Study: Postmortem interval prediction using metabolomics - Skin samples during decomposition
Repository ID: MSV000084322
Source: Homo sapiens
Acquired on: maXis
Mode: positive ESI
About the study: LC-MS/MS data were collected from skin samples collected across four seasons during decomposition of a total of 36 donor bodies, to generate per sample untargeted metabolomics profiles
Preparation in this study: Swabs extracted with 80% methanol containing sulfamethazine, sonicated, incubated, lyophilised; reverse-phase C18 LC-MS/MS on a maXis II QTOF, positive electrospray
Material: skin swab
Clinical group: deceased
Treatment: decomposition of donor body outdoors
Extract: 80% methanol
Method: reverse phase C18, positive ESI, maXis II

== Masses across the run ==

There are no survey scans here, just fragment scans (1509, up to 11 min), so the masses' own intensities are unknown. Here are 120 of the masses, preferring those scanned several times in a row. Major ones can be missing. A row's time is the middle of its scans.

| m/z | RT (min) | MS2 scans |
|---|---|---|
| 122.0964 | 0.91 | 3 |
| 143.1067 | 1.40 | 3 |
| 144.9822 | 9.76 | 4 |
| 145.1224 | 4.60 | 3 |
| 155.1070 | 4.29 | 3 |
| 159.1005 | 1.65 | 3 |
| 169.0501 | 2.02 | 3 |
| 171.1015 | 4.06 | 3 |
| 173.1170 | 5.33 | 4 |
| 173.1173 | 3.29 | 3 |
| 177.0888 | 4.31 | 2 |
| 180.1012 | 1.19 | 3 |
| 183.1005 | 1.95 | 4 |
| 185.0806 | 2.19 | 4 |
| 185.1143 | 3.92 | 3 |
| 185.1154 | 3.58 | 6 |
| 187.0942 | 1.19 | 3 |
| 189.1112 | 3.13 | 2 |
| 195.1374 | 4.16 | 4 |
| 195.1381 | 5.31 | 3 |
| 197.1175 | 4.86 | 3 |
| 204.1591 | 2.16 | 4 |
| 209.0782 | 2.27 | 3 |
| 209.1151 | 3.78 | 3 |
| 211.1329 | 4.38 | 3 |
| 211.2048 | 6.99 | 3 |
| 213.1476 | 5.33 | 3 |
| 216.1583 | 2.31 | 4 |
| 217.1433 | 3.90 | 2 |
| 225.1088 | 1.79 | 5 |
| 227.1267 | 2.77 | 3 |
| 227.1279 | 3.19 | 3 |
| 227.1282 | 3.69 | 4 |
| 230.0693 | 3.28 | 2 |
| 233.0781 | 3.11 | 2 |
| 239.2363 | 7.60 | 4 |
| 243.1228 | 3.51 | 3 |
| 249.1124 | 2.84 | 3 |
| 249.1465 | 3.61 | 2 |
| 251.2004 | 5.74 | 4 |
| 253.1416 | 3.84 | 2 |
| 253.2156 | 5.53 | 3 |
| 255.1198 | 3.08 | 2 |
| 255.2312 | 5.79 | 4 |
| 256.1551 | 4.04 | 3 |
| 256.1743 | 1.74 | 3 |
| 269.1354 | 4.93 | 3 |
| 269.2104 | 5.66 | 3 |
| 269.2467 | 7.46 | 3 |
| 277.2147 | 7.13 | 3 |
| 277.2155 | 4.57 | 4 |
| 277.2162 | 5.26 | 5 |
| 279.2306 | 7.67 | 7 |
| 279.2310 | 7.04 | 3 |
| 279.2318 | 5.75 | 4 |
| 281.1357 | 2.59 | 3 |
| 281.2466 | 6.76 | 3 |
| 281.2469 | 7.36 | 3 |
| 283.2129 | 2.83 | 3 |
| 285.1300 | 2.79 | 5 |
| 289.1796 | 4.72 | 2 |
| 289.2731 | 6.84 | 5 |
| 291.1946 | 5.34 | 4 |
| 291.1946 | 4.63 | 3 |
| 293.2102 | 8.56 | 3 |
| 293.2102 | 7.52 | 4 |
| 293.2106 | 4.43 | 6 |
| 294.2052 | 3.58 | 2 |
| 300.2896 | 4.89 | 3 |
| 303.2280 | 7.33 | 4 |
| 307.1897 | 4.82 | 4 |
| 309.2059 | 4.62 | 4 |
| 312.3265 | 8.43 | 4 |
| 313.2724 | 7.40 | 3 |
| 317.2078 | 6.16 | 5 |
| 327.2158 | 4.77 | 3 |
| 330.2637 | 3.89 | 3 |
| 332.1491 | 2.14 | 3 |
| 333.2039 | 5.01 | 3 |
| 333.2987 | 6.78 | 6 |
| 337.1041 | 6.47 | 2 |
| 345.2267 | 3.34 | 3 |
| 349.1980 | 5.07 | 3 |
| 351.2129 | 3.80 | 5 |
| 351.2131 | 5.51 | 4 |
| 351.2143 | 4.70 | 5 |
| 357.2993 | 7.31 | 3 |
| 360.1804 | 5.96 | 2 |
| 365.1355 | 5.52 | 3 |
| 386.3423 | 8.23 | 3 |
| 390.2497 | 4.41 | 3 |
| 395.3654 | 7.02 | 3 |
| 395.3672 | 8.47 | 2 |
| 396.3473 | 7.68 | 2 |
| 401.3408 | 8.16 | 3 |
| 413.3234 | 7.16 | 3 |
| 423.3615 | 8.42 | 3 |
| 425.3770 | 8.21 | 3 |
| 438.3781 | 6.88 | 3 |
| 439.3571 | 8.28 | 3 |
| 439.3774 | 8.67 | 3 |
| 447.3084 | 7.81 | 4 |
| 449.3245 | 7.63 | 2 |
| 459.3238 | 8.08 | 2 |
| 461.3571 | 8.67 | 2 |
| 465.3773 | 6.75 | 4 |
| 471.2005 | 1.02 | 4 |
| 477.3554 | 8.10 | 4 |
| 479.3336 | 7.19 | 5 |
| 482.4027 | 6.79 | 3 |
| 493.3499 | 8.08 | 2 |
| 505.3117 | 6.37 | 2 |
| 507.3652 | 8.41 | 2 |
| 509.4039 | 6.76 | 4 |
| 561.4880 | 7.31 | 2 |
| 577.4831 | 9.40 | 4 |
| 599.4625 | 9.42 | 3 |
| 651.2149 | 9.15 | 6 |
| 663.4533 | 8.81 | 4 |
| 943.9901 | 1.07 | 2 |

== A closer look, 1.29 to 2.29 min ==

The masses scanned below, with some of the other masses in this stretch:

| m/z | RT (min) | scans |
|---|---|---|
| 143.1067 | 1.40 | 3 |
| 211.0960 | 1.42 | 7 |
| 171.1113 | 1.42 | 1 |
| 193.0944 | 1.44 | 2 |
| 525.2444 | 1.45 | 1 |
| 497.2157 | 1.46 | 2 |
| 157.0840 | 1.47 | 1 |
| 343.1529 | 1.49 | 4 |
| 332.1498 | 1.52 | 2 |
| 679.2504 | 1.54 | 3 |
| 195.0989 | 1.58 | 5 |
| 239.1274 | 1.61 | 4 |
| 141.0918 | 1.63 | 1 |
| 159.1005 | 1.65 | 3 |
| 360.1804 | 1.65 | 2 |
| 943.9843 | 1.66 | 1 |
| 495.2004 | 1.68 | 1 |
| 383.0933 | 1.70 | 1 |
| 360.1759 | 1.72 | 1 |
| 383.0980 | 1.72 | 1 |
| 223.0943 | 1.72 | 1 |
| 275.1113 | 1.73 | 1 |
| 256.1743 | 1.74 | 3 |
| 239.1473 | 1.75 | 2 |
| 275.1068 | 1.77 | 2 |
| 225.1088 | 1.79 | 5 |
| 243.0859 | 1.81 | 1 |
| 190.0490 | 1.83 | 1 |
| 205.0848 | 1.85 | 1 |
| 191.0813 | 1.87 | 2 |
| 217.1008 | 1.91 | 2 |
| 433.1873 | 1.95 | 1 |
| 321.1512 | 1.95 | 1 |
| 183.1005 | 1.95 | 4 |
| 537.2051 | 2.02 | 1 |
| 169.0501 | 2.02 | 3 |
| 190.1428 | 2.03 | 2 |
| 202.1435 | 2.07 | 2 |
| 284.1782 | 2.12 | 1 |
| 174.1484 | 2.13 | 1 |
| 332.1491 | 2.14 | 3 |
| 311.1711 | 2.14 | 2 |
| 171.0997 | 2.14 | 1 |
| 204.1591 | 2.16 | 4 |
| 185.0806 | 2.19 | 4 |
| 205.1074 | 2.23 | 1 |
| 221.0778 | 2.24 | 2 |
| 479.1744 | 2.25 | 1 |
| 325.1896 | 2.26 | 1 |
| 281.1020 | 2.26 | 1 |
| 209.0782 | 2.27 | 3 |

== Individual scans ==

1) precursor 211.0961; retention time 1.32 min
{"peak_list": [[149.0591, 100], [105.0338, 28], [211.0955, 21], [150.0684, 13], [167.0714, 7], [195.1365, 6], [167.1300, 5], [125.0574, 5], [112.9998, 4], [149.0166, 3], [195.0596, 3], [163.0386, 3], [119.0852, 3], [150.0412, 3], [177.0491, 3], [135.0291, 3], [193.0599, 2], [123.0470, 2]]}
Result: Likely 2-(2-Hydroxyethoxy)ethyl benzoate, O=C(OCCOCCO)c1ccccc1 (C11H14O4, [M+H]+). (p = 0.71).
Fragment ions:
211.0955: C11H15O4+ (precursor)
167.0714: C9H11O3+
149.0591: C9H9O2+ (*CCOC(=O)c1ccccc1)
105.0338: C7H5O+ benzoyl
Possible structures for C11H14O4 [M+H]+ (probability):
2-(2-Hydroxyethoxy)ethyl benzoate, O=C(OCCOCCO)c1ccccc1: 0.71
not listed: 0.29

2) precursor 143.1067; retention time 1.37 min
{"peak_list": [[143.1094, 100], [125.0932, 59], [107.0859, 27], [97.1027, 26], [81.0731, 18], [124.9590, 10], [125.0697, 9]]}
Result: Neutral losses: 2 H2O to 107.0859, CH2O2 to 97.1027. Low-mass fragments fit 97.1027 C7H13+. Formula: undetermined. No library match.

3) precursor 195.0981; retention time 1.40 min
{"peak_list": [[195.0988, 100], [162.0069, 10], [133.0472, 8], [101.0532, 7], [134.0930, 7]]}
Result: Best ion formula, uncertain: C9H16NaO3+. A better scan would help confirm this.

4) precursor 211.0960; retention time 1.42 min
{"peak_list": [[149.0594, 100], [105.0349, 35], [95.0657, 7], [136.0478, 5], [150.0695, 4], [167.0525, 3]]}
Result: Likely 2-(2-Hydroxyethoxy)ethyl benzoate, O=C(OCCOCCO)c1ccccc1 (C11H14O4, [M+H]+). (p = 0.77). Likely class: Benzene and substituted derivatives. A better scan would help confirm this.
Fragment ions:
149.0594: C9H9O2+ (*CCOC(=O)c1ccccc1)
105.0349: C7H5O+ benzoyl
Possible structures for C11H14O4 [M+H]+ (probability):
2-(2-Hydroxyethoxy)ethyl benzoate, O=C(OCCOCCO)c1ccccc1: 0.77
not listed: 0.23

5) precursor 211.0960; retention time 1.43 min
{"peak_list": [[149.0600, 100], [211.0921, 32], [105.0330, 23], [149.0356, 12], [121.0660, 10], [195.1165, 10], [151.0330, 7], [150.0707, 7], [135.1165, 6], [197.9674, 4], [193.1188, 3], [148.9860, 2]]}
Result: Likely 2-(2-Hydroxyethoxy)ethyl benzoate, O=C(OCCOCCO)c1ccccc1 (C11H14O4, [M+H]+). (p = 0.80).
Fragment ions:
149.0600: C9H9O2+ (*CCOC(=O)c1ccccc1)
121.0660: C8H9O+
105.0330: C7H5O+ benzoyl
Possible structures for C11H14O4 [M+H]+ (probability):
2-(2-Hydroxyethoxy)ethyl benzoate, O=C(OCCOCCO)c1ccccc1: 0.80
not listed: 0.20

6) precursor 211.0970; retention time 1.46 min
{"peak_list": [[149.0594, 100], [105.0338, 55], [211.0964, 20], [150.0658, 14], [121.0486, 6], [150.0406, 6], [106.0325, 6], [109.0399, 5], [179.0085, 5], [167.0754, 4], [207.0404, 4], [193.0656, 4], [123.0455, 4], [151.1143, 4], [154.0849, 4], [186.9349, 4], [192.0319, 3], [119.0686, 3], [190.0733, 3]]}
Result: Likely 2-(2-Hydroxyethoxy)ethyl benzoate, O=C(OCCOCCO)c1ccccc1 (C11H14O4, [M+H]+). (p = 0.74). Likely class: Benzene and substituted derivatives.
Fragment ions:
211.0964: C11H15O4+ (precursor)
149.0594: C9H9O2+ (*CCOC(=O)c1ccccc1)
121.0486: C4H9O4+
105.0338: C7H5O+ benzoyl
Possible structures for C11H14O4 [M+H]+ (probability):
2-(2-Hydroxyethoxy)ethyl benzoate, O=C(OCCOCCO)c1ccccc1: 0.74
not listed: 0.26

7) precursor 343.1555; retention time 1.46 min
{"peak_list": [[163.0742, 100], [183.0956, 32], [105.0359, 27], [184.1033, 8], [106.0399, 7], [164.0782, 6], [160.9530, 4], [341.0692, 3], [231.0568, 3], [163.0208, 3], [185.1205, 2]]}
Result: [M+H]+ of C20H22O5; best candidate, uncertain: Di(propylene glycol) dibenzoate, CC(COCC(C)OC(=O)c1ccccc1)OC(=O)c1ccccc1. (p = 0.57). Likely class: Benzene and substituted derivatives.
Fragment ions:
163.0742: C10H11O2+
Possible structures for C20H22O5 [M+H]+ (probability):
Di(propylene glycol) dibenzoate, CC(COCC(C)OC(=O)c1ccccc1)OC(=O)c1ccccc1: 0.57
2-(2-benzoyloxypropoxy)propyl benzoate, CC(COC(=O)c1ccccc1)OCC(C)OC(=O)c1ccccc1: 0.20
3-(3-benzoyloxypropoxy)propyl benzoate, O=C(OCCCOCCCOC(=O)c1ccccc1)c1ccccc1: 0.06
2-(1-benzoyloxypropan-2-yloxy)propyl benzoate, CC(COC(=O)c1ccccc1)OC(C)COC(=O)c1ccccc1: 0.06
not listed: 0.11

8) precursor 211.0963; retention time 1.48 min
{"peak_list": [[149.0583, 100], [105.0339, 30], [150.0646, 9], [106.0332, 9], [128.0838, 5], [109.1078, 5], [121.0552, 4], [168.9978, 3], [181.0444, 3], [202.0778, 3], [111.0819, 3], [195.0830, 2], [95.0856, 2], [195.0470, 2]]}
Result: Likely 2-(2-Hydroxyethoxy)ethyl benzoate, O=C(OCCOCCO)c1ccccc1 (C11H14O4, [M+H]+). (p = 0.74). Likely class: Benzene and substituted derivatives.
Fragment ions:
149.0583: C9H9O2+ (*CCOC(=O)c1ccccc1)
105.0339: C7H5O+ benzoyl
Possible structures for C11H14O4 [M+H]+ (probability):
2-(2-Hydroxyethoxy)ethyl benzoate, O=C(OCCOCCO)c1ccccc1: 0.74
not listed: 0.26

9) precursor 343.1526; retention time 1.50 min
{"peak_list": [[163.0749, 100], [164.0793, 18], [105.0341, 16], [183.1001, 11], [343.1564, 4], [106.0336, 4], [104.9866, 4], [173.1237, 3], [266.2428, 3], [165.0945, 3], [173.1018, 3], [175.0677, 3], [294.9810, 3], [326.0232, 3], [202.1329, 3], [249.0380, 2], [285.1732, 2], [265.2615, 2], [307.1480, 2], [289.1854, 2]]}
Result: [M+H]+ of C20H22O5; best candidate, uncertain: Di(propylene glycol) dibenzoate, CC(COCC(C)OC(=O)c1ccccc1)OC(=O)c1ccccc1. A better scan would help confirm this. (p = 0.54).
Fragment ions:
343.1564: C20H23O5+ (precursor)
183.1001: C10H15O3+
163.0749: C10H11O2+
105.0341: C7H5O+
Possible structures for C20H22O5 [M+H]+ (probability):
Di(propylene glycol) dibenzoate, CC(COCC(C)OC(=O)c1ccccc1)OC(=O)c1ccccc1: 0.54
2-(2-benzoyloxypropoxy)propyl benzoate, CC(COC(=O)c1ccccc1)OCC(C)OC(=O)c1ccccc1: 0.18
3-(3-benzoyloxypropoxy)propyl benzoate, O=C(OCCCOCCCOC(=O)c1ccccc1)c1ccccc1: 0.06
2-(1-benzoyloxypropan-2-yloxy)propyl benzoate, CC(COC(=O)c1ccccc1)OC(C)COC(=O)c1ccccc1: 0.06
not listed: 0.16

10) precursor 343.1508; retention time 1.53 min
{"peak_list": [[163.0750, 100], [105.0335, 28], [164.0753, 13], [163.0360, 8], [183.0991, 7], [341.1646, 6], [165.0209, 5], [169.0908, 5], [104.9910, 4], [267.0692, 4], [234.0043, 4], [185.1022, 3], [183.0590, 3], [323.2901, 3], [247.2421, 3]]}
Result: [M+H]+ of C20H22O5; best candidate, uncertain: Di(propylene glycol) dibenzoate, CC(COCC(C)OC(=O)c1ccccc1)OC(=O)c1ccccc1. A better scan would help confirm this. (p = 0.54).
Fragment ions:
163.0750: C10H11O2+
105.0335: C7H5O+
Possible structures for C20H22O5 [M+H]+ (probability):
Di(propylene glycol) dibenzoate, CC(COCC(C)OC(=O)c1ccccc1)OC(=O)c1ccccc1: 0.54
2-(2-benzoyloxypropoxy)propyl benzoate, CC(COC(=O)c1ccccc1)OCC(C)OC(=O)c1ccccc1: 0.18
3-(3-benzoyloxypropoxy)propyl benzoate, O=C(OCCCOCCCOC(=O)c1ccccc1)c1ccccc1: 0.06
2-(1-benzoyloxypropan-2-yloxy)propyl benzoate, CC(COC(=O)c1ccccc1)OC(C)COC(=O)c1ccccc1: 0.06
not listed: 0.16

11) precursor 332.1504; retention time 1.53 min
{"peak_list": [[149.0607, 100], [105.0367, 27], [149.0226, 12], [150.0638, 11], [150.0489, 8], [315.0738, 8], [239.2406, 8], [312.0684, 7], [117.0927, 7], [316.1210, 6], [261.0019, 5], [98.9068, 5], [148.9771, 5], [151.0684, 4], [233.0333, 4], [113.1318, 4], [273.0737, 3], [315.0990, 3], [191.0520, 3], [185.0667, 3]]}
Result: The ion is C18H22NO5+. A better scan would help confirm this. (p = 0.96).
Fragment ions:
316.1210: C17H18NO5+
149.0607: C9H9O2+
149.0226: C8H5O3+
117.0927: C6H13O2+

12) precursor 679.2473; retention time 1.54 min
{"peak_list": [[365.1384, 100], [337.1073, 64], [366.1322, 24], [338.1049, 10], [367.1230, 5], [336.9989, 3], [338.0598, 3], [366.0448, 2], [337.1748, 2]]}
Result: Best ion formula, uncertain: C35H35N8O5S+. A better scan would help confirm this. (p = 0.63).
Possible structures for C35H34N8O5S [M+H]+ (probability):
[C-]#[N+]C(=Cc1cc2c(s1)-c1ccc(N(C)CCOC(=O)NCc3ccc(COc4nc(N)nc5nc[nH]c45)cc3)cc1C2(C)C)C(=O)OC: 0.17
COC(=O)C(C#N)=Cc1cc2c(s1)-c1ccc(N(C)CCOC(=O)NCc3ccc(COc4nc(N)nc5nc[nH]c45)cc3)cc1C2(C)C: 0.08
not listed: 0.75

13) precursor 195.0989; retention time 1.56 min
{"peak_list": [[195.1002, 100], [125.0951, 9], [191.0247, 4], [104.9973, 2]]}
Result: C11H15O3+; most likely C11H14O3 as [M+H]+. No structure assigned. A better scan would help confirm this. (p = 0.80).
Fragment ions:
195.1002: C11H15O3+ (precursor)
125.0951: C8H13O+
Possible structures for C11H14O3 [M+H]+ (probability):
Tert-Butyl peroxybenzoate, CC(C)(C)OOC(=O)c1ccccc1: 0.34
not listed: 0.66

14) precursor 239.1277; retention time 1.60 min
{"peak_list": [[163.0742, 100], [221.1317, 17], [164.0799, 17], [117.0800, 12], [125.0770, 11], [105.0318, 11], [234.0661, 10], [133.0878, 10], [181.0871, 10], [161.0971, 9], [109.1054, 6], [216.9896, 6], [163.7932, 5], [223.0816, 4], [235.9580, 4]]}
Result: C13H19O4+; most likely C13H18O4 as [M+H]+. No structure assigned. A better scan would help confirm this. (p = 0.93).
Fragment ions:
181.0871: C10H13O3+
163.0742: C10H11O2+
161.0971: C11H13O+
133.0878: C6H13O3+
105.0318: C7H5O+

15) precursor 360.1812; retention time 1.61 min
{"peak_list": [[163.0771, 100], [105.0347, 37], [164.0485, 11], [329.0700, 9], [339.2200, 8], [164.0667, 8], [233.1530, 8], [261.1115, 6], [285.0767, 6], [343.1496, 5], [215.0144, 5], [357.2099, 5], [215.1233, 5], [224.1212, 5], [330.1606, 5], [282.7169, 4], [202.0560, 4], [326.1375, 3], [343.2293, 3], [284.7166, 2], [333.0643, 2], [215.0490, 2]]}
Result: The ion is C20H26NO5+. A better scan would help confirm this. (p = 0.94).
Fragment ions:
261.1115: C15H17O4+
233.1530: C15H21O2+
163.0771: C10H11O2+
105.0347: C7H5O+
Possible structures for C20H22O5 [M+NH4]+ (probability):
Di(propylene glycol) dibenzoate, CC(COCC(C)OC(=O)c1ccccc1)OC(=O)c1ccccc1: 0.29
not listed: 0.71

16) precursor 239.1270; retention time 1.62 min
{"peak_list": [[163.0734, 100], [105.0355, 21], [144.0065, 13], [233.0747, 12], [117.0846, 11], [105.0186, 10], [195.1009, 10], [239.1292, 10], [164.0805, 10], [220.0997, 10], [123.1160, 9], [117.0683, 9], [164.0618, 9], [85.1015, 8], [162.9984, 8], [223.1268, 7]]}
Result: The ion is C13H19O4+. A better scan would help confirm this. Much of the strong signal is not assigned to this ion.

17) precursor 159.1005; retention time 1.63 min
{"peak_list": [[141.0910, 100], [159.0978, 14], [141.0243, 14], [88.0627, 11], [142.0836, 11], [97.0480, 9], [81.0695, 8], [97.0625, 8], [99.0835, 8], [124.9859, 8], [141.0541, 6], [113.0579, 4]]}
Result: C8H15O3+; most likely C8H14O3 as [M+H]+. No structure assigned. (p = 0.71).
Fragment ions:
141.0910: C8H13O2+
81.0695: C6H9+
Possible structures for C8H14O3 [M+H]+ (probability):
4,4-dimethyl-2,3,8-trioxabicyclo[3.3.1]nonane, CC1(C)OOC2CC1CCO2: 0.08
3-Oxooctanoic acid, CCCCCC(=O)CC(=O)O: 0.04
not listed: 0.88

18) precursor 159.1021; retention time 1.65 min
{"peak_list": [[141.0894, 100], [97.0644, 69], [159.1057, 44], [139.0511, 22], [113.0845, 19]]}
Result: C8H15O3+; most likely C8H14O3 as [M+H]+. No structure assigned. (p = 0.88).
Fragment ions:
141.0894: C8H13O2+
97.0644: C6H9O+
Possible structures for C8H14O3 [M+H]+ (probability):
3-Oxooctanoic acid, CCCCCC(=O)CC(=O)O: 0.05
1,4-dioxaspiro[4.5]decan-6-ol, OC1CCCCC12OCCO2: 0.04
5-(1,3-dioxolan-2-yl)pent-2-en-1-ol, OCC=CCCC1OCCO1: 0.04
not listed: 0.87

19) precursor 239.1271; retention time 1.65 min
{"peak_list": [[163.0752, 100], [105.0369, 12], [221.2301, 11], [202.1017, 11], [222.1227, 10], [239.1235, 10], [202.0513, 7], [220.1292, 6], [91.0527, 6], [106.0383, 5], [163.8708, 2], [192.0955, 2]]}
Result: C13H19O4+; most likely C13H18O4 as [M+H]+. No structure assigned. A better scan would help confirm this. (p = 0.93).
Fragment ions:
163.0752: C10H11O2+
91.0527: C7H7+
Possible structures for C13H18O4 [M+H]+ (probability):
1-(2-hydroxypropoxy)propan-2-yl benzoate, CC(O)COCC(C)OC(=O)c1ccccc1: 0.17
1-(1-hydroxypropan-2-yloxy)propan-2-yl benzoate, CC(CO)OCC(C)OC(=O)c1ccccc1: 0.08
2-(2-hydroxypropoxy)propyl benzoate, CC(O)COC(C)COC(=O)c1ccccc1: 0.08
3-(3-hydroxypropoxy)propyl benzoate, O=C(OCCCOCCCO)c1ccccc1: 0.05
2-(1-hydroxypropan-2-yloxy)propyl benzoate, CC(CO)OC(C)COC(=O)c1ccccc1: 0.04
not listed: 0.58

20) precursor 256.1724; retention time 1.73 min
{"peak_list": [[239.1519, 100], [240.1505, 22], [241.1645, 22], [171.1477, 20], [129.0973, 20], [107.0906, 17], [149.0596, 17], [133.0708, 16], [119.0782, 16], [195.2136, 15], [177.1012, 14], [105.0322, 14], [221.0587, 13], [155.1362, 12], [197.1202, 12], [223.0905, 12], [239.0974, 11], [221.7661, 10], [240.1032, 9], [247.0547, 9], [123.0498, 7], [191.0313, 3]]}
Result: Best ion formula, uncertain: C10H26NO6+. A better scan would help confirm this. Much of the strong signal is not assigned to this ion.

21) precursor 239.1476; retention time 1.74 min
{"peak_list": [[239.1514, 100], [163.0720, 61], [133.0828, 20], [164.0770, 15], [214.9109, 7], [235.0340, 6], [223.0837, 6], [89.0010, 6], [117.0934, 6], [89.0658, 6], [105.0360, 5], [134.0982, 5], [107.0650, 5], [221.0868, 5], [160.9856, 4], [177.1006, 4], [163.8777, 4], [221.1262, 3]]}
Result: Best ion formula, uncertain: C10H23O6+. A better scan would help confirm this.

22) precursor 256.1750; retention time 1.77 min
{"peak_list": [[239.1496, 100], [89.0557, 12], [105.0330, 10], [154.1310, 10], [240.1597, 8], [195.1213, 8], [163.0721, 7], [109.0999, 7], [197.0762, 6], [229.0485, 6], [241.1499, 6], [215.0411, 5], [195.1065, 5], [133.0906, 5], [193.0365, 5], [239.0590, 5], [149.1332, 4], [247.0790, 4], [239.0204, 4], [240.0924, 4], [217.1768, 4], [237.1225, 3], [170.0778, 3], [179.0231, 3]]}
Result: Best ion formula, uncertain: C10H26NO6+. This ion alone may not settle the call. (p = 0.67).
Fragment ions:
239.1496: C10H23O6+
195.1213: C8H19O5+
109.0999: C8H13+
105.0330: C7H5O+

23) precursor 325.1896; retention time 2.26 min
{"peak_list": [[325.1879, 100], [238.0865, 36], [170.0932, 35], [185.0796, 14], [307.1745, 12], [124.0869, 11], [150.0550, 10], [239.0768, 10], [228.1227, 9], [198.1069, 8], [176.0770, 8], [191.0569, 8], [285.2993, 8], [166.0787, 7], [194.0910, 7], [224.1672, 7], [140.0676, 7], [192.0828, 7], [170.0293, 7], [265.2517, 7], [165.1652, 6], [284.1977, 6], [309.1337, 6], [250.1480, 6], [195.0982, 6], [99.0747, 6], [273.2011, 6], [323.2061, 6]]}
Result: Best ion formula, uncertain: C20H25N2O2+.

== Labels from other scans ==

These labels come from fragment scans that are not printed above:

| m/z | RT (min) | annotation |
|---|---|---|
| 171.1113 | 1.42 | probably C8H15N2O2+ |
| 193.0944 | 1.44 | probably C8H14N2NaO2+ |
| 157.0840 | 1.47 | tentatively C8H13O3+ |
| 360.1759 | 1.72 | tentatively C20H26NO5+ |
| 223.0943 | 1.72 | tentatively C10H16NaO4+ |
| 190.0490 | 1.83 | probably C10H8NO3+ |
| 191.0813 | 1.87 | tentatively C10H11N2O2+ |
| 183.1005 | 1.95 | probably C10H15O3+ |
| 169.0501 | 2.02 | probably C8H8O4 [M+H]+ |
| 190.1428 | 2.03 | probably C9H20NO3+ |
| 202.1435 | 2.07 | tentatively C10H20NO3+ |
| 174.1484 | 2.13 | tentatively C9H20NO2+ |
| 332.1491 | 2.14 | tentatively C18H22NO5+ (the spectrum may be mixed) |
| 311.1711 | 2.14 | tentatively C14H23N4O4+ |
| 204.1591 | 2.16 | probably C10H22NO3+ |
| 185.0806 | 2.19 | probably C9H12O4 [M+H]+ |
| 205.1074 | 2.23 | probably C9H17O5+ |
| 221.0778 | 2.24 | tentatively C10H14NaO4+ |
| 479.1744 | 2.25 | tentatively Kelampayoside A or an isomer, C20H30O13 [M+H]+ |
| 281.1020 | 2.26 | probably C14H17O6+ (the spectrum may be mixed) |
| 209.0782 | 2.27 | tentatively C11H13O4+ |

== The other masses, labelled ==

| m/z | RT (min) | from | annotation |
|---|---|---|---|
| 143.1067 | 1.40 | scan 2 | unknown |
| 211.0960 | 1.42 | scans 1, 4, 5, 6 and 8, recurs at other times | likely 2-(2-Hydroxyethoxy)ethyl benzoate, C11H14O4 [M+H]+, usually a lab contaminant (perhaps background, or a peak's tail) |
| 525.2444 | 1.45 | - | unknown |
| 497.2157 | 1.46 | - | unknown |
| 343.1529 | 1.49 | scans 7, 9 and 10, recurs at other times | tentatively Di(propylene glycol) dibenzoate, C20H22O5 [M+H]+, usually a lab contaminant (perhaps background, or a peak's tail) |
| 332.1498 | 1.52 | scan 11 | probably C18H22NO5+ |
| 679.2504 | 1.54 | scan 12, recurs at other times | tentatively C35H35N8O5S+ (perhaps background, or a peak's tail) |
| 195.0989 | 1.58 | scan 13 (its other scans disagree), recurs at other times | probably C11H14O3 [M+H]+ (perhaps background, or a peak's tail) |
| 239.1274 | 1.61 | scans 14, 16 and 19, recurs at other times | probably C13H18O4 [M+H]+ (perhaps background, or a peak's tail) |
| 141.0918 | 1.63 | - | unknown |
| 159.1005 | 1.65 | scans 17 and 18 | probably C8H14O3 [M+H]+ |
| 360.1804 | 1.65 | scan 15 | probably C20H26NO5+ |
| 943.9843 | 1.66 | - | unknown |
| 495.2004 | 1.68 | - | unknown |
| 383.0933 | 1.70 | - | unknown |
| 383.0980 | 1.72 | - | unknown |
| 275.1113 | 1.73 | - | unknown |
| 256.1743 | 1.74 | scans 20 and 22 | tentatively C10H26NO6+ (the spectrum may be mixed) |
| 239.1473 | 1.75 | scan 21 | tentatively C10H23O6+ |
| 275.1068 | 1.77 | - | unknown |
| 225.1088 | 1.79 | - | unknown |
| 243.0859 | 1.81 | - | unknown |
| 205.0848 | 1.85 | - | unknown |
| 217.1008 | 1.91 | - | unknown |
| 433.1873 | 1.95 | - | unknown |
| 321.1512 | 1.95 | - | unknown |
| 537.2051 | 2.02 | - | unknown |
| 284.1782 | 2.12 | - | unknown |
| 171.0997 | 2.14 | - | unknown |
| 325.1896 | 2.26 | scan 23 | tentatively C20H25N2O2+ |